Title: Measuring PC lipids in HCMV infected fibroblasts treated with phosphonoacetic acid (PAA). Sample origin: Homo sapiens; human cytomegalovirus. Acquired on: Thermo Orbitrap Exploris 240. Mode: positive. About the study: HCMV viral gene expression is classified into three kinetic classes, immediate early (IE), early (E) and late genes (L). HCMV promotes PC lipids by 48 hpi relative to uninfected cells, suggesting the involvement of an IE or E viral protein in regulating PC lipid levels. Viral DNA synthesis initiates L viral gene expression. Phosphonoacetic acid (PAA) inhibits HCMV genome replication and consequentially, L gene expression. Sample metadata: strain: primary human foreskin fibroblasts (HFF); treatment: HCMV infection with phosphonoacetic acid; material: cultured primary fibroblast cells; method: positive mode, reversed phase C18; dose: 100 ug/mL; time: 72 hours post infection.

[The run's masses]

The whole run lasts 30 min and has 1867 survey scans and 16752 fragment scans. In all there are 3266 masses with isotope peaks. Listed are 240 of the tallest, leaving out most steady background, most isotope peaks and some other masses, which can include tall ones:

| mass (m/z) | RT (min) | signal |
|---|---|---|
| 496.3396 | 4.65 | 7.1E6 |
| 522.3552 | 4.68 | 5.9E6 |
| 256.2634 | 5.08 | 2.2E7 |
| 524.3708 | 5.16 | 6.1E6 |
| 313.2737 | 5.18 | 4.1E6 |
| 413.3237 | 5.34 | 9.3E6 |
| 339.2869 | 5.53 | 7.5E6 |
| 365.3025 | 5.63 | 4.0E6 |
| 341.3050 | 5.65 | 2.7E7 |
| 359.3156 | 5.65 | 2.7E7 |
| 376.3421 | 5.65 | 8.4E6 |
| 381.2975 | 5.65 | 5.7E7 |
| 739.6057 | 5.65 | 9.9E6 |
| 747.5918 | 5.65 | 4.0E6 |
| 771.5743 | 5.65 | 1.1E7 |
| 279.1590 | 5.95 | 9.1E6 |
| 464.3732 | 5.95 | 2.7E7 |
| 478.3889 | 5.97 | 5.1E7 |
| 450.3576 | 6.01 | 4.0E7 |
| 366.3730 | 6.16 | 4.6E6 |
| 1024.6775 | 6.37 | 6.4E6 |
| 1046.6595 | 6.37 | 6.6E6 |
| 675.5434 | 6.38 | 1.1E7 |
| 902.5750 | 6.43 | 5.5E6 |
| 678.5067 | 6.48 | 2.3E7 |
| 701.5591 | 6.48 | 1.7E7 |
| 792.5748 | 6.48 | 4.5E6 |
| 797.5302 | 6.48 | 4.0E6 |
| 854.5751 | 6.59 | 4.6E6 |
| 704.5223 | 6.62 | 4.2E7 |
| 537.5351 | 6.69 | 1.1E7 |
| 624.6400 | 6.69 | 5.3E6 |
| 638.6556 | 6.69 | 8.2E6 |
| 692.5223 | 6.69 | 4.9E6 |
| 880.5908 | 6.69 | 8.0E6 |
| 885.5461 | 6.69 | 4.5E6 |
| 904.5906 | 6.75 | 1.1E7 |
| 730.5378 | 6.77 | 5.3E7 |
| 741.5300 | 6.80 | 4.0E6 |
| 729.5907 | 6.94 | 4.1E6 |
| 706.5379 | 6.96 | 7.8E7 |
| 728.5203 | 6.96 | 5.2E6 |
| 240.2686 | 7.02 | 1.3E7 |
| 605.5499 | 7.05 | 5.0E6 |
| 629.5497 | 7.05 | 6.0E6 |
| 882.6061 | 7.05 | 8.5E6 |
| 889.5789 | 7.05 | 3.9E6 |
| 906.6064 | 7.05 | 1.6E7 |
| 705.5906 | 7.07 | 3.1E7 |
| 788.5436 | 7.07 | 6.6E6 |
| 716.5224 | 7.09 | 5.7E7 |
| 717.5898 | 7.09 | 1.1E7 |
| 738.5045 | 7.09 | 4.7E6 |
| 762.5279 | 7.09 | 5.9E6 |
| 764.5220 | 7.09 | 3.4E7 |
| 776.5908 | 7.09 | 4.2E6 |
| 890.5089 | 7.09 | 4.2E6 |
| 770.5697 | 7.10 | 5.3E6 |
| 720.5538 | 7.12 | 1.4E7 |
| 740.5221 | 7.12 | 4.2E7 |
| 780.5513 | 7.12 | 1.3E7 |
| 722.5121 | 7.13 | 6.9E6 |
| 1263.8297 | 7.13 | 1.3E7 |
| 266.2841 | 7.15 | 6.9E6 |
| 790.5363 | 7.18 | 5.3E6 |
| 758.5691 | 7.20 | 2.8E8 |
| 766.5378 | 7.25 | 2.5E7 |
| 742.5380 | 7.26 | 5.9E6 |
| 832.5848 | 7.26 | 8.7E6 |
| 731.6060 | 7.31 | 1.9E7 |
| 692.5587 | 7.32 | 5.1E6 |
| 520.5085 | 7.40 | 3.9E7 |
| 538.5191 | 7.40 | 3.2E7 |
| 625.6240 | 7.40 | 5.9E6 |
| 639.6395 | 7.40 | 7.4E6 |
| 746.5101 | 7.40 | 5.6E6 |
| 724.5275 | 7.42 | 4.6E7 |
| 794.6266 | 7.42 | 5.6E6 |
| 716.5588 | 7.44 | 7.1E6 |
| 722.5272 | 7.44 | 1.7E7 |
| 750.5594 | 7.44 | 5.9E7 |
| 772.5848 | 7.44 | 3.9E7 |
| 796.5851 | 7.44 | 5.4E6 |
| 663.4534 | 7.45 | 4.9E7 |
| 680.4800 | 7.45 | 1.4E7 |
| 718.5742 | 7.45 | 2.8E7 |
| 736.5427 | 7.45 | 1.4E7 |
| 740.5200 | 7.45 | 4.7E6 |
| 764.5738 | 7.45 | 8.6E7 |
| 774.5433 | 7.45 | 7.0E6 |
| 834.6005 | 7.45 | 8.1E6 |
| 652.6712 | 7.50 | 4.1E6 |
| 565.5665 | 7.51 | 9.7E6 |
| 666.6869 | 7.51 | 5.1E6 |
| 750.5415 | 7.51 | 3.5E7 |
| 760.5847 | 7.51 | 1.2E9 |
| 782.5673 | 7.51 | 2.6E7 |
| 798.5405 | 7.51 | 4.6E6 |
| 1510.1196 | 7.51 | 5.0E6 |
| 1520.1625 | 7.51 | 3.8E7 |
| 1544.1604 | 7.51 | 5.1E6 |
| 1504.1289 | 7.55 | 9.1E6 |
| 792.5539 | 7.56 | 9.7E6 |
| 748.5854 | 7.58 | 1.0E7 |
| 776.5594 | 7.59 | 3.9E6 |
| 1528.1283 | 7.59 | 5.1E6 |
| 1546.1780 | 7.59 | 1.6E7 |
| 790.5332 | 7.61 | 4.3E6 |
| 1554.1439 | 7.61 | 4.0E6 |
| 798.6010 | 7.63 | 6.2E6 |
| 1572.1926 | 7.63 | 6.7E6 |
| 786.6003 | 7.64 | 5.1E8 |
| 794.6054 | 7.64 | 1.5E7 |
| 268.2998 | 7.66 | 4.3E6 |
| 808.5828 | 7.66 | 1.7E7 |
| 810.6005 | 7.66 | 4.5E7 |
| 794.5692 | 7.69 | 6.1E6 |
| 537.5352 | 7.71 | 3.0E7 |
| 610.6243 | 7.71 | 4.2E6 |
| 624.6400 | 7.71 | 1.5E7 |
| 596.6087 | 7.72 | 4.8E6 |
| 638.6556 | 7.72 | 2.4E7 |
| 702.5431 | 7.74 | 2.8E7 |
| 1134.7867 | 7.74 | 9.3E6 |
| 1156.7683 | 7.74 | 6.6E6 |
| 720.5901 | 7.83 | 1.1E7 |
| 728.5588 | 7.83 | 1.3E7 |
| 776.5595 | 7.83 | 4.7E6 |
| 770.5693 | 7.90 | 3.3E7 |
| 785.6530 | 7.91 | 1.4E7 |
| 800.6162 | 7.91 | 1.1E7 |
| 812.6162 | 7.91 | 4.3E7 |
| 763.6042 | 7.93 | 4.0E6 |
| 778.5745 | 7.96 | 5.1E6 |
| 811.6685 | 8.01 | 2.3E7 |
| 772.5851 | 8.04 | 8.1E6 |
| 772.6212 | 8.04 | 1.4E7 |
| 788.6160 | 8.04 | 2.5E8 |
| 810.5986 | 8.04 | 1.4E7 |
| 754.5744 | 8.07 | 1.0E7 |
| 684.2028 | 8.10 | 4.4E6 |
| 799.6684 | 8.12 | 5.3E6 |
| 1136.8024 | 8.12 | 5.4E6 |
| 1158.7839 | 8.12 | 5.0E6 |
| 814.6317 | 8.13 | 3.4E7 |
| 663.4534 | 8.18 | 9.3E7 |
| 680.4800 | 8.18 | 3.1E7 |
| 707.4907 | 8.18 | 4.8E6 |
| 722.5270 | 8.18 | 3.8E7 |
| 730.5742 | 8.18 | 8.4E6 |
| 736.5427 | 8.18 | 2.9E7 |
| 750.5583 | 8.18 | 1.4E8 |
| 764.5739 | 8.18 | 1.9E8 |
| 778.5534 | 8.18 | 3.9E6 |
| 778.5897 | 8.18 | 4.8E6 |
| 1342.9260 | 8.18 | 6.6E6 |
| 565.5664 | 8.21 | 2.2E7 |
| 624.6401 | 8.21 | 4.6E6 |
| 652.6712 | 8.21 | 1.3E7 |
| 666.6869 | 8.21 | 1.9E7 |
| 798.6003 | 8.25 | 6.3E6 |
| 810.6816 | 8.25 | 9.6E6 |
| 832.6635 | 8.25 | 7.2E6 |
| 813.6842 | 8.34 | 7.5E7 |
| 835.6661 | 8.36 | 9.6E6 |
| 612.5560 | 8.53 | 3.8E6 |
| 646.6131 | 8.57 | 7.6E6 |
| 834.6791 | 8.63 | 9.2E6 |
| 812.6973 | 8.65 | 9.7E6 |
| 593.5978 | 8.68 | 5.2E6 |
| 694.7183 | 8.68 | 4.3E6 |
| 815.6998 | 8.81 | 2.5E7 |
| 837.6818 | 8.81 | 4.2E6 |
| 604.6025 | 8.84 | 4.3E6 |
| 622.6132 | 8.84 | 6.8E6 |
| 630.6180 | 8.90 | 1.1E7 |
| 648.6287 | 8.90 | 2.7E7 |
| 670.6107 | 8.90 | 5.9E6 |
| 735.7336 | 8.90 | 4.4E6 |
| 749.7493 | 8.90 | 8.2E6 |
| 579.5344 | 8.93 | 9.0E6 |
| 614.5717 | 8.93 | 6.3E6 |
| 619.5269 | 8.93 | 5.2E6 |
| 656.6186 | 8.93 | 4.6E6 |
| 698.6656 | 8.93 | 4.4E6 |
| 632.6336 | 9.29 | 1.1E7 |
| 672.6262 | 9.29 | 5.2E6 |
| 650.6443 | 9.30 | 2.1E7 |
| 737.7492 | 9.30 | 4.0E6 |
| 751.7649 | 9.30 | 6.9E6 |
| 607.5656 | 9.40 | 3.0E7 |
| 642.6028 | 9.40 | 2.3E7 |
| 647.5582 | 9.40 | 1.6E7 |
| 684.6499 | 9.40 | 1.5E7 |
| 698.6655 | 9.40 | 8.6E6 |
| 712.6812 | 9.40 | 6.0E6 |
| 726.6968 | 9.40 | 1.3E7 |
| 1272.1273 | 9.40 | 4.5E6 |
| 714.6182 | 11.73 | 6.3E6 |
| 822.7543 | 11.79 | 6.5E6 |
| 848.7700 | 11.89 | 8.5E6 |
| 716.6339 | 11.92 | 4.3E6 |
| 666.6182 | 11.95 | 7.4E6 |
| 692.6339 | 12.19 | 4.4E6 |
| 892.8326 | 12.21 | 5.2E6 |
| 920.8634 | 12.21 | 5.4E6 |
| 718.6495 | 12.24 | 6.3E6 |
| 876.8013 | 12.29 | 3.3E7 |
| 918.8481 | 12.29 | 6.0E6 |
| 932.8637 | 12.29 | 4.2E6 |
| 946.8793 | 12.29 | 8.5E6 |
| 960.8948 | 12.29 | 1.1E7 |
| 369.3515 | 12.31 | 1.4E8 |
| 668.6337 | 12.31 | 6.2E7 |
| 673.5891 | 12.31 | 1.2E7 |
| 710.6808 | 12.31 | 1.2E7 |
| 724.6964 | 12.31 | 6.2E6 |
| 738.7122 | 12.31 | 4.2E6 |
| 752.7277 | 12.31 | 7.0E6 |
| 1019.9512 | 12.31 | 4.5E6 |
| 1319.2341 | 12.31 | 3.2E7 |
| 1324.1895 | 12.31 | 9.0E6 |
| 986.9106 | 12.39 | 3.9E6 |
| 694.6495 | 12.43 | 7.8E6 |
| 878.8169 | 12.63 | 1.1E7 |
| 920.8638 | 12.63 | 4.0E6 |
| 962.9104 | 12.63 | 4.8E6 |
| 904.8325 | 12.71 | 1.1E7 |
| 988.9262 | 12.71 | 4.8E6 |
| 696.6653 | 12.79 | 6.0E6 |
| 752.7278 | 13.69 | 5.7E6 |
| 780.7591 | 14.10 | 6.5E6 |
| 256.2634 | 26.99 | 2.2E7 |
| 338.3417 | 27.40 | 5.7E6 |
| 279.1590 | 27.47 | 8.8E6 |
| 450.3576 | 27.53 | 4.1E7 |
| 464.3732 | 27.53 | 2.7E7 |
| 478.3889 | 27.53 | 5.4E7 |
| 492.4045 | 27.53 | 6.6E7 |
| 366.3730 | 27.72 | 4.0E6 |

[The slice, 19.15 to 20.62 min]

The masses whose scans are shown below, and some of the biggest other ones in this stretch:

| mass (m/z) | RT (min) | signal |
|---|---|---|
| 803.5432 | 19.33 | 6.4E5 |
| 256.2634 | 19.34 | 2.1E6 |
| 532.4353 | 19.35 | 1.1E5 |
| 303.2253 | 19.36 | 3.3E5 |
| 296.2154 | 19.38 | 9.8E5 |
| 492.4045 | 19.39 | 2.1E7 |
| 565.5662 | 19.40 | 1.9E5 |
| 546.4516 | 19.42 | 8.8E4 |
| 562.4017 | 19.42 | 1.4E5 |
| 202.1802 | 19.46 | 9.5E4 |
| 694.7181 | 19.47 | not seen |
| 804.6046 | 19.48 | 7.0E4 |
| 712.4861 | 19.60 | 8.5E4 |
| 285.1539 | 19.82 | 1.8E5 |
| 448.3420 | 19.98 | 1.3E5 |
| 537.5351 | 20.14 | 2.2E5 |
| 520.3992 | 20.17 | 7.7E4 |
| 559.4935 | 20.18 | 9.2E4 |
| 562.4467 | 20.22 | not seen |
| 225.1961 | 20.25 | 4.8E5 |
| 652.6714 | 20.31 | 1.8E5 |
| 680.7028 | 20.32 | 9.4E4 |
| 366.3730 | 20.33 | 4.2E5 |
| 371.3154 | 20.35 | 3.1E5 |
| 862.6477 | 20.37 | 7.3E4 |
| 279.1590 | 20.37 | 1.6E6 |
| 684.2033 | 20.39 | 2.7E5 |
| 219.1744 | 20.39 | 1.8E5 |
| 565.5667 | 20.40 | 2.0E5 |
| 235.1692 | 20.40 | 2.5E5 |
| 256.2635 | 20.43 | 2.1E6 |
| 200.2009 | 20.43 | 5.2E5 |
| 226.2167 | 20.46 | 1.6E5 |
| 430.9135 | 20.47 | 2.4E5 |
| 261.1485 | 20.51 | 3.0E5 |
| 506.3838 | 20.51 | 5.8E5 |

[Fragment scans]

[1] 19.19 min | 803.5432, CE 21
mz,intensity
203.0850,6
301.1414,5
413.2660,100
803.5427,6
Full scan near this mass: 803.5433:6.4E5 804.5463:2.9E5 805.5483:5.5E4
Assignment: Assigned product ions: 413.2660 C24H38NaO4+, 301.1414 C16H22NaO4+, 203.0850 C16H11+. Tentative composition C48H76NaO8+. Estimated probability 0.74.

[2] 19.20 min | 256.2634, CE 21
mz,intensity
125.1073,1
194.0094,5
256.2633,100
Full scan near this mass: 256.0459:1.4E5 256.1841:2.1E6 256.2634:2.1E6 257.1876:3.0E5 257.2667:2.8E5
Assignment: Ion formula C16H34NO+; adduct and structure open. Possibly formed in the source. The spectrum may be mixed.

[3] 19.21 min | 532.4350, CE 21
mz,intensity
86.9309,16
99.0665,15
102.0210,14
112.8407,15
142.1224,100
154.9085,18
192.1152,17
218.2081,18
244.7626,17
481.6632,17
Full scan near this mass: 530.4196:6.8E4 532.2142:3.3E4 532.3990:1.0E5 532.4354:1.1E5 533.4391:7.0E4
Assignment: Tentative formulas, best first: C33H58NO4+, score 0.14. The spectrum may be mixed.

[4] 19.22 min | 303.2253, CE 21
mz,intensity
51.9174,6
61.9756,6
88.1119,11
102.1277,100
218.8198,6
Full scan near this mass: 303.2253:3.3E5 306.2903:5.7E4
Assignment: Unknown.

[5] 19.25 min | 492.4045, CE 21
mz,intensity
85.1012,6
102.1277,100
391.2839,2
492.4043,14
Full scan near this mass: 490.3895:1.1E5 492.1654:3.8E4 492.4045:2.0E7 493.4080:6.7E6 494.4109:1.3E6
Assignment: Fragments: 102.1277 C6H16N+, 85.1012 C6H13+. [M+H]+ of C30H53NO4; best candidate, uncertain: CCCCCCNC(=O)CCC(C)C1CCC2C3C(O)CC4CC(O)CCC4(C)C3CC(O)C12C. Estimated probability 0.51.
Ranked candidates for C30H53NO4 [M+H]+:
  CCCCCCNC(=O)CCC(C)C1CCC2C3C(O)CC4CC(O)CCC4(C)C3CC(O)C12C, p=51%
  CCCCCCNC(=O)CCC(C)C1CCC2C3C(O)C(O)C4CC(O)CCC4(C)C3CCC12C (in silico), p=4%
  not listed, p=45%

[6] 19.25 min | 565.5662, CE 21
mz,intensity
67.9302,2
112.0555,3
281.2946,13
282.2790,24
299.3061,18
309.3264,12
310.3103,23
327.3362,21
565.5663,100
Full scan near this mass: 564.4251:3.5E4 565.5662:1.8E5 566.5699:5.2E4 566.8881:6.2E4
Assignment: Peaks explained: 327.3362 C20H43N2O+, 310.3103 C20H40NO+, 309.3264 C20H41N2+, 299.3061 C18H39N2O+, 282.2790 C18H36NO+, 281.2946 C18H37N2+. Likely N-[2-(hexadecanoylamino)ethyl]octadecanamide, CCCCCCCCCCCCCCCCCC(=O)NCCNC(=O)CCCCCCCCCCCCCCC or a close isomer (C36H72N2O2, [M+H]+). Estimated probability 0.73. Likely class: Fatty Acyls.

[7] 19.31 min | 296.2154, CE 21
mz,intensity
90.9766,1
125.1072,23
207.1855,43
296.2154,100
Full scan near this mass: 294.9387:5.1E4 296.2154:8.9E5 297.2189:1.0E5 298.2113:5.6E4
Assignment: Tentative formulas, best first: C16H30N3S+, score 0.88. Top candidate: [M+H]+ of C16H29N3S.

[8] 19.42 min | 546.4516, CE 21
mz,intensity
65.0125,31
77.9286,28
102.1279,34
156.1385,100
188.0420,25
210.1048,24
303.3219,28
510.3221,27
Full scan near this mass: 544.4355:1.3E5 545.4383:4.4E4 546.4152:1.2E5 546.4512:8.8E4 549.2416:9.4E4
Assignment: Not annotated. The spectrum may be mixed.

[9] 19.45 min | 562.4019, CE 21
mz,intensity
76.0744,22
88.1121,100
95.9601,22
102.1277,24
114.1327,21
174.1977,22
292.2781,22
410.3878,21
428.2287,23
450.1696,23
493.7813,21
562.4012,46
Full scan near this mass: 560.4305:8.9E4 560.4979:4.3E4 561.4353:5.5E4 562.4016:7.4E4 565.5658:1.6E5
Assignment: Not annotated.

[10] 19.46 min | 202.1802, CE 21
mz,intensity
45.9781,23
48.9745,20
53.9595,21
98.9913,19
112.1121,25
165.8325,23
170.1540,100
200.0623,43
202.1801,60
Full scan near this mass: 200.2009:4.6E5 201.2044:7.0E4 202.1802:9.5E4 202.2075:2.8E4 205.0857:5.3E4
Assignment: Ion formula C11H24NO2+; adduct and structure open.

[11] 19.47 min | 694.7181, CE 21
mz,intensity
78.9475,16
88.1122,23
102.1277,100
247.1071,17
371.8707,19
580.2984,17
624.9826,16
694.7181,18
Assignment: No confident match or formula.

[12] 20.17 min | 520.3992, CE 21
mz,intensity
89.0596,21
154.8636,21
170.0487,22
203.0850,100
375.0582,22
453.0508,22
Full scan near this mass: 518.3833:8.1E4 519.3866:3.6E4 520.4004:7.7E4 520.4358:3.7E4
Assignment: Tentative formulas, best first: C31H54NO5+, score 0.52.

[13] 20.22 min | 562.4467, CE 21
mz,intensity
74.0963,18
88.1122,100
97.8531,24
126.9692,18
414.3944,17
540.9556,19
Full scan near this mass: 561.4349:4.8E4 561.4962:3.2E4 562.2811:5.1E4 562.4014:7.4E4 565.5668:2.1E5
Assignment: Tentative composition C34H60NO5+. Estimated probability 0.51.

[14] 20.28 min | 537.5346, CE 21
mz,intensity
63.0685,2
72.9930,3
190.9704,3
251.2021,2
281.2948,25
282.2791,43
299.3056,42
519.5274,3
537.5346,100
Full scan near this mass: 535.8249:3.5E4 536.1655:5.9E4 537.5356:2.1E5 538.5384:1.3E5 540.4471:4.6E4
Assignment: Assigned product ions: 299.3056 C18H39N2O+, 282.2791 C18H36NO+, 281.2948 C18H37N2+. C34H69N2O2+; most likely C34H68N2O2 as [M+H]+. No structure assigned. Estimated probability 0.96. Likely class: Fatty Acyls.
Ranked candidates for C34H68N2O2 [M+H]+:
  N-[2-(hexadecanoylamino)ethyl]hexadecanamide, CCCCCCCCCCCCCCCC(=O)NCCNC(=O)CCCCCCCCCCCCCCC, p=38%
  not listed, p=62%

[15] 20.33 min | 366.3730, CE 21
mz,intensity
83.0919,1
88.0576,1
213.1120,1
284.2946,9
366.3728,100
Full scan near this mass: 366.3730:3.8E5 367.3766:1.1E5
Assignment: Ion formula C24H48NO+; adduct and structure open. Estimated probability 0.95.
Ranked candidates for C24H47NO [M+H]+:
  N-cyclohexyloctadecanamide, CCCCCCCCCCCCCCCCCC(=O)NC1CCCCC1, p=14%
  not listed, p=86%

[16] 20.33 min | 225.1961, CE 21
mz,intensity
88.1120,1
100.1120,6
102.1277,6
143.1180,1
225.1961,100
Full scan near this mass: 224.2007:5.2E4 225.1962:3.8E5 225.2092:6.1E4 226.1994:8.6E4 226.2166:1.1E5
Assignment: Dicyclohexylurea, O=C(NC1CCCCC1)NC1CCCCC1; C13H24N2O, [M+H]+. No standard was run. Estimated probability 0.92. Likely class: Organic carbonic acids and derivatives.
Ranked candidates for C13H24N2O [M+H]+:
  Dicyclohexylurea, O=C(NC1CCCCC1)NC1CCCCC1, p=92%
  not listed, p=8%

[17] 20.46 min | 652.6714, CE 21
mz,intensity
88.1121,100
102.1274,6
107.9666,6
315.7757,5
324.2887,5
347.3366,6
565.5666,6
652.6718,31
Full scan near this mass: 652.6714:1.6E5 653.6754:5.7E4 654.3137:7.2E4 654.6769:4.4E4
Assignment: Tentative formulas, best first: C41H86N3O2+, score 0.44.

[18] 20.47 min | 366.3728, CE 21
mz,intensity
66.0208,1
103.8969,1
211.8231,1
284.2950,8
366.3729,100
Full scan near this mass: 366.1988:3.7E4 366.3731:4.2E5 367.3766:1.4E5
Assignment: Tentative composition C24H48NO+. Estimated probability 0.79.
Ranked candidates for C24H47NO [M+H]+:
  N-cyclohexyloctadecanamide, CCCCCCCCCCCCCCCCCC(=O)NC1CCCCC1, p=12%
  not listed, p=88%

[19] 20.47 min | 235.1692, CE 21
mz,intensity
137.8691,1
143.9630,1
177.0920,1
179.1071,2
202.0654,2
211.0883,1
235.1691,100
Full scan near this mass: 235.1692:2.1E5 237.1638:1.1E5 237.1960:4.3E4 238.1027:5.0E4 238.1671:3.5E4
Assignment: C15H23O2+; most likely C15H22O2 as [M+H]+. No structure assigned.

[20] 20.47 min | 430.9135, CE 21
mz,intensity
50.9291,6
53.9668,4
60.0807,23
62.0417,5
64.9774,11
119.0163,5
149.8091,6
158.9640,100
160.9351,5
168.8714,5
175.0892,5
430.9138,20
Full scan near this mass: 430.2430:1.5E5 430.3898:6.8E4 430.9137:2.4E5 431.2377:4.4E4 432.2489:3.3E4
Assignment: Reads as salt cluster ion. This scan alone may not settle the call. Estimated probability 0.78. The spectrum may be mixed.

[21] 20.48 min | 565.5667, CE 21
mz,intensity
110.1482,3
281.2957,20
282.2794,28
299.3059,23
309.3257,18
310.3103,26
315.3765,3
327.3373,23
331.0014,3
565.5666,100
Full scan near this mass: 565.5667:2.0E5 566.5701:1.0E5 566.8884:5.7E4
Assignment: Likely N-[2-(hexadecanoylamino)ethyl]octadecanamide, CCCCCCCCCCCCCCCCCC(=O)NCCNC(=O)CCCCCCCCCCCCCCC or a close isomer (C36H72N2O2, [M+H]+). Estimated probability 0.72.

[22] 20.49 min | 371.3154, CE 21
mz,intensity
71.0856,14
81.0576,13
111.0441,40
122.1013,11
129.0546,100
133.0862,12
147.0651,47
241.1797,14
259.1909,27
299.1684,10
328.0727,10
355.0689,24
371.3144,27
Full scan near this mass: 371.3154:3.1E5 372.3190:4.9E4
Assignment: Fragments: 259.1909 C14H27O4+, 147.0651 C6H11O4+, 129.0546 C6H9O3+, 111.0441 C6H7O2+. C22H43O4+; most likely C22H42O4 as [M+H]+. No structure assigned. Estimated probability 0.90. Likely class: Fatty Acyls.

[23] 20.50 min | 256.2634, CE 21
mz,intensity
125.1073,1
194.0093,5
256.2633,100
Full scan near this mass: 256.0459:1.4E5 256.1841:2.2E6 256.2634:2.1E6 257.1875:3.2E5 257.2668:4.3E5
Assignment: Ion formula C16H34NO+; adduct and structure open. Possibly formed in the source. The spectrum may be mixed.

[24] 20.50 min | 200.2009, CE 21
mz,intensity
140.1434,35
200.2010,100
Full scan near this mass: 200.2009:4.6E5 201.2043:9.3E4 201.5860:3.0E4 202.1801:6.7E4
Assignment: C12H26NO+; most likely C12H25NO as [M+H]+. No structure assigned. Estimated probability 0.71.

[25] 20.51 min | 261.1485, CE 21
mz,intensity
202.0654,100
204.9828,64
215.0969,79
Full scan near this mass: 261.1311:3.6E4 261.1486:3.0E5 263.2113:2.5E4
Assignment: Tentative composition C16H21O3+. This scan alone may not settle the call.

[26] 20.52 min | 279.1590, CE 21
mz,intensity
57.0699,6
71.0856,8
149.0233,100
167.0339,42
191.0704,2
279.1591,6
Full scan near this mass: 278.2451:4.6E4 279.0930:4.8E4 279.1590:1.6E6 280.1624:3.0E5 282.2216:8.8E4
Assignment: Assigned ions: 167.0339 C8H7O4+, 149.0233 C8H5O3+. [M+H]+ of C16H22O4; best candidate, uncertain: MEHP, CCCCC(CC)COC(=O)c1ccccc1C(=O)O. Estimated probability 0.67. Likely class: Benzene and substituted derivatives.
Ranked candidates for C16H22O4 [M+H]+:
  MEHP, CCCCC(CC)COC(=O)c1ccccc1C(=O)O, p=67%
  Octyl hydrogen phthalate, CCCCCCCCOC(=O)c1ccccc1C(=O)O, p=4%
  not listed, p=29%

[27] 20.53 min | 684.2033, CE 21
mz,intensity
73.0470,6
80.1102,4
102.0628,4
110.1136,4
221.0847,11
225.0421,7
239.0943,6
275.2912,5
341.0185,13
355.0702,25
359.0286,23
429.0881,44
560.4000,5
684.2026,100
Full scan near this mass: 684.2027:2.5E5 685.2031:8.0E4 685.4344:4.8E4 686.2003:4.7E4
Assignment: Reads as siloxane background ion. Estimated probability 0.95.

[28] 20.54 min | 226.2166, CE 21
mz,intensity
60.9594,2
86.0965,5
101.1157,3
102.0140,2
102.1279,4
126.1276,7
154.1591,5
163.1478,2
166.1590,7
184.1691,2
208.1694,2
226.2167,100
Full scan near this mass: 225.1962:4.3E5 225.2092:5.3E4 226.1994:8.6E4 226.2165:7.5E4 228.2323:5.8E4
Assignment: Assigned ions: 166.1590 C11H20N+, 154.1591 C10H20N+, 126.1276 C8H16N+, 86.0965 C5H12N+. Tentative composition C14H28NO+. Estimated probability 0.84. The spectrum may be mixed.

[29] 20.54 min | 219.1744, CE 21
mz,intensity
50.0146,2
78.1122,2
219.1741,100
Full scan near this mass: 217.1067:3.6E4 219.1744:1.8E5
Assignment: Tentative composition C15H23O+. This scan alone may not settle the call. Estimated probability 0.70.

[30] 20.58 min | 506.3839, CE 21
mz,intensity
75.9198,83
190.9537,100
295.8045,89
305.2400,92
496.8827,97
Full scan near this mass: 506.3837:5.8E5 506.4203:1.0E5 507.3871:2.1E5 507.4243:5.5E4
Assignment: Tentative composition C30H52NO5+. This scan alone may not settle the call. Much of the strong signal is not assigned to this ion.

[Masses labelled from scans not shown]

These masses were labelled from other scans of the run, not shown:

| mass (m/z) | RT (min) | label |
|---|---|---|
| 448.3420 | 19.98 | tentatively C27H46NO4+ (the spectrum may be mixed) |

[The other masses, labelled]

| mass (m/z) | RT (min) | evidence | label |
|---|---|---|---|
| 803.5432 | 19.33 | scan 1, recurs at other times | tentatively C48H76NaO8+ (perhaps background, or a peak's tail) |
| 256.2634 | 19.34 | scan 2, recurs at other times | probably C16H34NO+ (the spectrum may be mixed) (perhaps background, or a peak's tail) |
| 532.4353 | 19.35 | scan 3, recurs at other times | no label (perhaps background, or a peak's tail) |
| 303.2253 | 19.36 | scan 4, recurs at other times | no label (perhaps background, or a peak's tail) |
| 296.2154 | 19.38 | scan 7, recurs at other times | no label (perhaps background, or a peak's tail) |
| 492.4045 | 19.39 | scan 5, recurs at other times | tentatively CCCCCCNC(=O)CCC(C)C1CCC2C3C(O)CC4CC(O)CCC4(C)C3CC(O)C12C, C30H53NO4 [M+H]+ (perhaps background, or a peak's tail) |
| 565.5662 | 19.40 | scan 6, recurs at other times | likely N-[2-(hexadecanoylamino)ethyl]octadecanamide or an isomer, C36H72N2O2 [M+H]+, usually a lab contaminant (perhaps background, or a peak's tail) |
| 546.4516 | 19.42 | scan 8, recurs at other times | no label (perhaps background, or a peak's tail) |
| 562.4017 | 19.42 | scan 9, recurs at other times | no label (perhaps background, or a peak's tail) |
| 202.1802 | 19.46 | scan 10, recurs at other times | probably C11H24NO2+ (perhaps background, or a peak's tail) |
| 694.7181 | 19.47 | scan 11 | no label |
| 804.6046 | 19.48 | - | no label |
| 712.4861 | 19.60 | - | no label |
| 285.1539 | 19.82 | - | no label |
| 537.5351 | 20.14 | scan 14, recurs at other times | probably C34H68N2O2 [M+H]+ (perhaps background, or a peak's tail) |
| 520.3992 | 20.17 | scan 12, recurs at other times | no label (perhaps background, or a peak's tail) |
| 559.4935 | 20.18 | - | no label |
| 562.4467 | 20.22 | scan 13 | tentatively C34H60NO5+ (not in the survey scan, so doubtful) |
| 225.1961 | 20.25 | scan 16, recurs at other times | Dicyclohexylurea, C13H24N2O [M+H]+, usually a lab contaminant (perhaps background, or a peak's tail) |
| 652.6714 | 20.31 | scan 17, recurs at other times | no label (perhaps background, or a peak's tail) |
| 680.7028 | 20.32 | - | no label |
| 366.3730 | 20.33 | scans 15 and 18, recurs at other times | C24H48NO+ (perhaps background, or a peak's tail) |
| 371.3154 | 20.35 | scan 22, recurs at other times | probably C22H42O4 [M+H]+ (perhaps background, or a peak's tail) |
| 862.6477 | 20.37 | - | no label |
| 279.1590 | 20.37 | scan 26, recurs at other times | tentatively MEHP, C16H22O4 [M+H]+, usually a lab contaminant (perhaps background, or a peak's tail) |
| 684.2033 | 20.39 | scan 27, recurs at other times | probably a siloxane background ion (perhaps background, or a peak's tail) |
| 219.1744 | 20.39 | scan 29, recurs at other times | tentatively C15H23O+ (perhaps background, or a peak's tail) |
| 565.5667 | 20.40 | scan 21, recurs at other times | likely N-[2-(hexadecanoylamino)ethyl]octadecanamide or an isomer, C36H72N2O2 [M+H]+, usually a lab contaminant (perhaps background, or a peak's tail) |
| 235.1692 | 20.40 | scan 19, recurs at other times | probably C15H22O2 [M+H]+ (perhaps background, or a peak's tail) |
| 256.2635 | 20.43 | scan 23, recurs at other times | probably C16H34NO+ (the spectrum may be mixed) (perhaps background, or a peak's tail) |
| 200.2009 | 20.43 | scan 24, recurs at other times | probably C12H25NO [M+H]+ (perhaps background, or a peak's tail) |
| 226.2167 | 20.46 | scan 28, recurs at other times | tentatively C14H28NO+ (the spectrum may be mixed) (perhaps background, or a peak's tail) |
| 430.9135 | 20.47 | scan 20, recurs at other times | probably a salt cluster ion (perhaps background, or a peak's tail) |
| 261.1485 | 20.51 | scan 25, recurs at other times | tentatively C16H21O3+ (perhaps background, or a peak's tail) |
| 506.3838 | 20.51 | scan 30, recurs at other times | tentatively C30H52NO5+ (the spectrum may be mixed) (perhaps background, or a peak's tail) |